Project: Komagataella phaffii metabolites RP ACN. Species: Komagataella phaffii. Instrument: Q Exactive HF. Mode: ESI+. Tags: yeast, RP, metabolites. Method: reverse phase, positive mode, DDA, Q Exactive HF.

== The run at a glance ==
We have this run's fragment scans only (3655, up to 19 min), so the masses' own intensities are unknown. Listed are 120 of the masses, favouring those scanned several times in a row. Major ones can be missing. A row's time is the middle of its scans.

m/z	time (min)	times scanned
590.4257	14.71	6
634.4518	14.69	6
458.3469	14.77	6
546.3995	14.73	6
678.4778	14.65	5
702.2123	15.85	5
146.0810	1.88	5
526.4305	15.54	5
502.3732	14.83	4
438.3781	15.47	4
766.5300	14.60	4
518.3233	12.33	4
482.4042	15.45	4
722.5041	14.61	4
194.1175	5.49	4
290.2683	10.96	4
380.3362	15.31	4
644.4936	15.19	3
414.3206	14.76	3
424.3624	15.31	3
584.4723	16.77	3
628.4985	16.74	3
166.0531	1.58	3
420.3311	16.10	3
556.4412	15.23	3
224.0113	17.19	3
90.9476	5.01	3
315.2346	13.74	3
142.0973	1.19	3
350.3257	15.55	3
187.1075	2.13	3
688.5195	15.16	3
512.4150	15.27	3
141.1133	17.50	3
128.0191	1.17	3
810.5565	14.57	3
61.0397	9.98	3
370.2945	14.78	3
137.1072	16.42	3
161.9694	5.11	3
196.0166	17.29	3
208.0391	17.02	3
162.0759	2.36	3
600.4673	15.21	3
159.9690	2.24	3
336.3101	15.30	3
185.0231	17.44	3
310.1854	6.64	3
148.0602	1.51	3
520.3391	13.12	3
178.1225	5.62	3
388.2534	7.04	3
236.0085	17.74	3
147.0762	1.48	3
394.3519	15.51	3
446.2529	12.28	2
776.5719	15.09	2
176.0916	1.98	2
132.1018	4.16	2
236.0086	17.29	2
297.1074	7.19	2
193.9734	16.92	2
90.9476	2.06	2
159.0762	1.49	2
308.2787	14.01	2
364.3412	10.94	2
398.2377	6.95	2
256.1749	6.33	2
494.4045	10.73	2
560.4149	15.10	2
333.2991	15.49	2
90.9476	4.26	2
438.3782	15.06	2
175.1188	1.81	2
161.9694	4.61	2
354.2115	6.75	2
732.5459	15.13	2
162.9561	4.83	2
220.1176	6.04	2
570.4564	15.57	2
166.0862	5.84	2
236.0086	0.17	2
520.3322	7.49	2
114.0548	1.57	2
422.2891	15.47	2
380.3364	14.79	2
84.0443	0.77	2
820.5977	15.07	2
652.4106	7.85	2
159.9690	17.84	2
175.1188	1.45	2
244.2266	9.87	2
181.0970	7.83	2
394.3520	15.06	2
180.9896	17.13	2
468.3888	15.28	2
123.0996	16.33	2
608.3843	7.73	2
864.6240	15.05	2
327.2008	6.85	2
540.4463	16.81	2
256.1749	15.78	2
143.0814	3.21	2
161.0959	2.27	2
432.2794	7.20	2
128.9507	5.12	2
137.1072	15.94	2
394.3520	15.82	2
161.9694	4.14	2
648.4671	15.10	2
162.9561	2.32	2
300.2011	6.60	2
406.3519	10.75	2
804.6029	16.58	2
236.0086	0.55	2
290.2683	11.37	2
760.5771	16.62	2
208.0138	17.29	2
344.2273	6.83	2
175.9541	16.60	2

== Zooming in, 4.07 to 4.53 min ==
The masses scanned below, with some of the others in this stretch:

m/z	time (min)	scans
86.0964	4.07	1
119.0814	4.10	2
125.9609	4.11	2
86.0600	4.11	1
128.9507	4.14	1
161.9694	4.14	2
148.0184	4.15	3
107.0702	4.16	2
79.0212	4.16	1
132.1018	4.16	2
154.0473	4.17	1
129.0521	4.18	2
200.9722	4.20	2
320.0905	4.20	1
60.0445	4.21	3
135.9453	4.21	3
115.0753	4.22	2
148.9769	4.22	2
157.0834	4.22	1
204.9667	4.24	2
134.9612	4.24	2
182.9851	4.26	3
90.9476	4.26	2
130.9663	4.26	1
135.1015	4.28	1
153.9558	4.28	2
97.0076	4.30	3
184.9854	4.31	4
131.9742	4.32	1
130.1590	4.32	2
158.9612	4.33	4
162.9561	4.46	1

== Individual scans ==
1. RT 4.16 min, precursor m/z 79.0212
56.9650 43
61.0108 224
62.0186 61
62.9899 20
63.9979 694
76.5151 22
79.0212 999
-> Likely Dimethyl sulfoxide, C[S+](C)[O-] (C2H6OS, [M+H]+).
Peak assignments:
  61.0108 C2H5S+ loss of H2O
  79.0212 C2H7OS+ (precursor)
Candidates for C2H6OS [M+H]+, with the chance of each:
  Dimethyl sulfoxide, C[S+](C)[O-] (78%)
  not listed (22%)

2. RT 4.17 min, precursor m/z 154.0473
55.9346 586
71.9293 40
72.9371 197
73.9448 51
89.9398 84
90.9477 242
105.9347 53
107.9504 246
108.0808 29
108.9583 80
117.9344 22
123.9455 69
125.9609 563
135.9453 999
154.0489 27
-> Best ion formula, uncertain: C5H9NNaO3+. Another ion of the same compound would help confirm this. Some main peaks are unassigned, so the spectrum may be mixed.

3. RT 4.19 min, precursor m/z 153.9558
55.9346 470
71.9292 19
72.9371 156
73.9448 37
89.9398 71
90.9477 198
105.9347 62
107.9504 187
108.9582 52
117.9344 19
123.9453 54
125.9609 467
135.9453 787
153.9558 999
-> Probably not a sample metabolite as such: iron adduct ion, FeC2H5NO2Na+.

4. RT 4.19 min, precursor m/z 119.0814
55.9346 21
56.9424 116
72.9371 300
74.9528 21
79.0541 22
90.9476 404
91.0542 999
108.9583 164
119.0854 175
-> Best ion formula, uncertain: C4H11N2O2+. The call may need more than this one scan. Some main peaks are unassigned, so the spectrum may be mixed.

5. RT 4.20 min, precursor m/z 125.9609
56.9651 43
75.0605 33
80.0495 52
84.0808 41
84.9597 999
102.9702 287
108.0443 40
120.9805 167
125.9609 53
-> Likely inorganic or metal-containing ion.

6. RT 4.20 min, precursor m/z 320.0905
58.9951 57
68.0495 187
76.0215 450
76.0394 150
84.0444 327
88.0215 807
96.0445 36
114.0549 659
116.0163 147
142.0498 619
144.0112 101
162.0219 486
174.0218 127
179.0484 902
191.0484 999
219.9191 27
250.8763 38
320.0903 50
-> C11H18N3O6S+; most likely C11H17N3O6S as [M+H]+. No structure assigned. Likely class: Carboxylic acids and derivatives.
Peak assignments:
  58.9951 C2H3S+
  68.0495 C4H6N+
  76.0215 C2H6NS+
  76.0394 C2H6NO2+
  84.0444 C4H6NO+
  88.0215 C3H6NS+
  114.0549 C5H8NO2+
  116.0163 C4H6NOS+
  142.0498 C6H8NO3+ loss of C5H10N2O3S
  144.0112 C5H6NO2S+ loss of C6H12N2O4
  162.0219 C5H8NO3S+ loss of C6H10N2O3
  174.0218 C6H8NO3S+ loss of C5H10N2O3
  179.0484 C5H11N2O3S+ loss of C6H7NO3
  191.0484 C6H11N2O3S+ loss of C5H7NO3
  320.0903 C11H18N3O6S+ (precursor)
Candidates for C11H17N3O6S [M+H]+, with the chance of each:
  NC(CSCN1C(=O)CCC1C(=O)O)C(=O)NCC(=O)O (19%)
  not listed (81%)

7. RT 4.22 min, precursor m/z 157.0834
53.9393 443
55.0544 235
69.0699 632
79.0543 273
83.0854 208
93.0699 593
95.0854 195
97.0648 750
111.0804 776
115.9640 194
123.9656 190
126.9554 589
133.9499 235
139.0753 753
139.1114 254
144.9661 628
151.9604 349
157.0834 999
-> Ion formula C6H14NaO3+; adduct and structure open. Another ion of the same compound would help confirm this.

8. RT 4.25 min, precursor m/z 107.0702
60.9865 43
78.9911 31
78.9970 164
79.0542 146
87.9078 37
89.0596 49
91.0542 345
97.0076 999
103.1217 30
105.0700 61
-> C4H11O3+; most likely C4H10O3 as [M+H]+. No structure assigned. Some main peaks are unassigned, so the spectrum may be mixed.

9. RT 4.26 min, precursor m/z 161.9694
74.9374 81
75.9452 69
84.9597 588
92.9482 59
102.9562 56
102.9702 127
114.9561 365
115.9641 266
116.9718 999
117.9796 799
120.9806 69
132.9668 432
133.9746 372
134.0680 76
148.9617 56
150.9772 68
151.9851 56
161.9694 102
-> Likely inorganic or metal-containing ion.

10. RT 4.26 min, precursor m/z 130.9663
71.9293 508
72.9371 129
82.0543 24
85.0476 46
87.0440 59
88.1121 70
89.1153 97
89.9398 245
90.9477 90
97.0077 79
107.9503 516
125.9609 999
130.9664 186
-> Likely inorganic or metal-containing ion.

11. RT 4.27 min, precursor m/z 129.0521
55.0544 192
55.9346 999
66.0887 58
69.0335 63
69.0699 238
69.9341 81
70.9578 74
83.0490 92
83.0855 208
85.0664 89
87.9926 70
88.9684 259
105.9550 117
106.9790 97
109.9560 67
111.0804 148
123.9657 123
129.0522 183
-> Best ion formula, uncertain: C4H10NaO3+.

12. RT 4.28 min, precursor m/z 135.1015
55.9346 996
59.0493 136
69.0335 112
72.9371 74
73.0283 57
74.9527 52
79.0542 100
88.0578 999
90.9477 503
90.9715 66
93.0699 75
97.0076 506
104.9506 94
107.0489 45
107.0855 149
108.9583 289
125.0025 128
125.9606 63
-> Ion formula C6H15O3+; adduct and structure open. Another ion of the same compound would help confirm this. Some main peaks are unassigned, so the spectrum may be mixed.

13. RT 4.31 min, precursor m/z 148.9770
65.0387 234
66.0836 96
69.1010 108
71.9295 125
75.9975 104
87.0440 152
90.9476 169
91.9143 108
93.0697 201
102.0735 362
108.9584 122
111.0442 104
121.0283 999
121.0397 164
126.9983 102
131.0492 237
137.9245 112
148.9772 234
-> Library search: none. No confident formula.

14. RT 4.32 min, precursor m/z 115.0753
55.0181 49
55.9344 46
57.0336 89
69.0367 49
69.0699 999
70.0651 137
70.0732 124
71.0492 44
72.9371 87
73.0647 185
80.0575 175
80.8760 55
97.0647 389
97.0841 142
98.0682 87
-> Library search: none. No confident formula. Mass differences fit H2O to 97.0647, C2H2O to 73.0647, CH2O2 to 69.0699. Low-mass fragments fit 97.0647 C6H9O+, 73.0647 C4H9O+, 70.0651 C4H8N+, 69.0699 C5H9+, 57.0336 C3H5O+.

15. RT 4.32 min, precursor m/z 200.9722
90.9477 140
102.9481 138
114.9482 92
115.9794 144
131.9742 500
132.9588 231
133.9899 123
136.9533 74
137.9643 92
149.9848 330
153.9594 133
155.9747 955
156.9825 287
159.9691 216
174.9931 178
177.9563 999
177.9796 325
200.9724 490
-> Likely inorganic or metal-containing ion.

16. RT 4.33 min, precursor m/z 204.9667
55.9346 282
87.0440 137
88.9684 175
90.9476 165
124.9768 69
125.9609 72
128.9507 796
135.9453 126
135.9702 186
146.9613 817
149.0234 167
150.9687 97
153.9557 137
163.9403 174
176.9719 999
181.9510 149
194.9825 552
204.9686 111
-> Likely inorganic or metal-containing ion.

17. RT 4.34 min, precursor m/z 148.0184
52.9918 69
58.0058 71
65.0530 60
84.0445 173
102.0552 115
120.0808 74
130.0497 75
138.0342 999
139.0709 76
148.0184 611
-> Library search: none. No confident formula.

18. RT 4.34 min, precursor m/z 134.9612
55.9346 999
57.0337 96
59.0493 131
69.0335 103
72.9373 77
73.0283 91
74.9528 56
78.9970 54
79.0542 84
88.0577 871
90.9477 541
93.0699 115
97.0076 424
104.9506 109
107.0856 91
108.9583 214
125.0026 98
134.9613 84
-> Probably not a sample metabolite as such: iron adduct ion, FeCH5NO3+.

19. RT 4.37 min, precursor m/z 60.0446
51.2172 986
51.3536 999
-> Ion formula C2H6NO+; adduct and structure open. May be an in-source fragment. Some main peaks are unassigned, so the spectrum may be mixed.

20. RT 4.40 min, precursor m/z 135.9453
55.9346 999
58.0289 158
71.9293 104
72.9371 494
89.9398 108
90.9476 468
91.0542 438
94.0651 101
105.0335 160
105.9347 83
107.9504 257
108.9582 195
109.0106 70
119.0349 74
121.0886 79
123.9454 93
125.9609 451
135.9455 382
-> Likely inorganic or metal-containing ion.

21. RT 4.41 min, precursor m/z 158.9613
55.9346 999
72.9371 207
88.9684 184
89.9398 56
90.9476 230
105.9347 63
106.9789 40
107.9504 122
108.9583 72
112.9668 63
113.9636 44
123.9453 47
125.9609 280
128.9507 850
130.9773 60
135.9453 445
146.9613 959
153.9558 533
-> Likely salt cluster ion.

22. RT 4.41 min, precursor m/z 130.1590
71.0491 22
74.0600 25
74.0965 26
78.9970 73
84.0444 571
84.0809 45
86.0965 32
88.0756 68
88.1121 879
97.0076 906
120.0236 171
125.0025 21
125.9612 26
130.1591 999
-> Ion formula C8H20N+; adduct and structure open.

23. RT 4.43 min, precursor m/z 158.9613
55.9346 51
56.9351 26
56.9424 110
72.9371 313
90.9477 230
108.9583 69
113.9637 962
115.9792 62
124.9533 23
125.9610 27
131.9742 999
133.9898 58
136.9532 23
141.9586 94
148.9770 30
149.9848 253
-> Likely inorganic or metal-containing ion.

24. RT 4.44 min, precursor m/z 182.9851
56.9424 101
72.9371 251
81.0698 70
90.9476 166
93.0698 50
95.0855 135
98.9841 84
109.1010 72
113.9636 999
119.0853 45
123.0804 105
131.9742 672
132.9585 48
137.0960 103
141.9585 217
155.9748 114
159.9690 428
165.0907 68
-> Likely inorganic or metal-containing ion. A better scan would help confirm this.

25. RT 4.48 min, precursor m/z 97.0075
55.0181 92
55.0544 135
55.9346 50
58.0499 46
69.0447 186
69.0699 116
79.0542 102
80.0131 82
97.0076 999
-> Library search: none. No confident formula.

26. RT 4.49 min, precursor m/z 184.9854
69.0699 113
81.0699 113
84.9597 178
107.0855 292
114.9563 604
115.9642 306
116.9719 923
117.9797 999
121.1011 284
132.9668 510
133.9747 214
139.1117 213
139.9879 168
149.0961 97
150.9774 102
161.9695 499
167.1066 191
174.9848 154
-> Likely inorganic or metal-containing ion.

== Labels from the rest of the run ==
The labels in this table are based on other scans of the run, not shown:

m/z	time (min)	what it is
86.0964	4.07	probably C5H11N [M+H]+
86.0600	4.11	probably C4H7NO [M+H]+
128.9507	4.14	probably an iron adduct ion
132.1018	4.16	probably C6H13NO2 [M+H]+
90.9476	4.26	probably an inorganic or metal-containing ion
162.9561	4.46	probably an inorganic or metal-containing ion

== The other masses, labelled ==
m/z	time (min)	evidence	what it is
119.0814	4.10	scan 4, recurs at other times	tentatively C4H11N2O2+ (the spectrum may be mixed) (perhaps background, or a peak's tail)
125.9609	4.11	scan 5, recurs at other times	probably an inorganic or metal-containing ion (perhaps background, or a peak's tail)
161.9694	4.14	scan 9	probably an inorganic or metal-containing ion
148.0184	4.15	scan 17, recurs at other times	not assigned (perhaps background, or a peak's tail)
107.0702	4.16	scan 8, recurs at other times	probably C4H10O3 [M+H]+ (the spectrum may be mixed) (perhaps background, or a peak's tail)
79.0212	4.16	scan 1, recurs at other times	likely Dimethyl sulfoxide, C2H6OS [M+H]+, usually a lab contaminant (perhaps background, or a peak's tail)
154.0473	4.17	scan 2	tentatively C5H9NNaO3+ (the spectrum may be mixed)
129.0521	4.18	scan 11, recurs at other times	tentatively C4H10NaO3+ (perhaps background, or a peak's tail)
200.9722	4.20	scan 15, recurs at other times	probably an inorganic or metal-containing ion (perhaps background, or a peak's tail)
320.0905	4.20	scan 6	probably C11H17N3O6S [M+H]+
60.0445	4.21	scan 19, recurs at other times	probably C2H6NO+ (the spectrum may be mixed) (perhaps background, or a peak's tail)
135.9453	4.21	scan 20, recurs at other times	probably an inorganic or metal-containing ion (perhaps background, or a peak's tail)
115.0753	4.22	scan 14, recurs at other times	not assigned (perhaps background, or a peak's tail)
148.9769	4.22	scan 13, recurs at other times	not assigned (perhaps background, or a peak's tail)
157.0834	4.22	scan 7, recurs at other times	probably C6H14NaO3+ (perhaps background, or a peak's tail)
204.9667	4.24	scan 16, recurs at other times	probably an inorganic or metal-containing ion (perhaps background, or a peak's tail)
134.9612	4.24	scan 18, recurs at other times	probably an iron adduct ion (perhaps background, or a peak's tail)
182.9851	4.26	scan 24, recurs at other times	probably an inorganic or metal-containing ion (perhaps background, or a peak's tail)
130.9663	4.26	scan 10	probably an inorganic or metal-containing ion
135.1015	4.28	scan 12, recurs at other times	probably C6H15O3+ (the spectrum may be mixed) (perhaps background, or a peak's tail)
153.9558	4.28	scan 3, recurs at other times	probably an iron adduct ion (perhaps background, or a peak's tail)
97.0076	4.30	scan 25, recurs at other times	not assigned (perhaps background, or a peak's tail)
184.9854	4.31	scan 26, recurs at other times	probably an inorganic or metal-containing ion (perhaps background, or a peak's tail)
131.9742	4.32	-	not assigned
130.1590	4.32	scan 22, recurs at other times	probably C8H20N+ (perhaps background, or a peak's tail)
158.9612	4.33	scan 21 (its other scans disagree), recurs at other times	probably a salt cluster ion (perhaps background, or a peak's tail)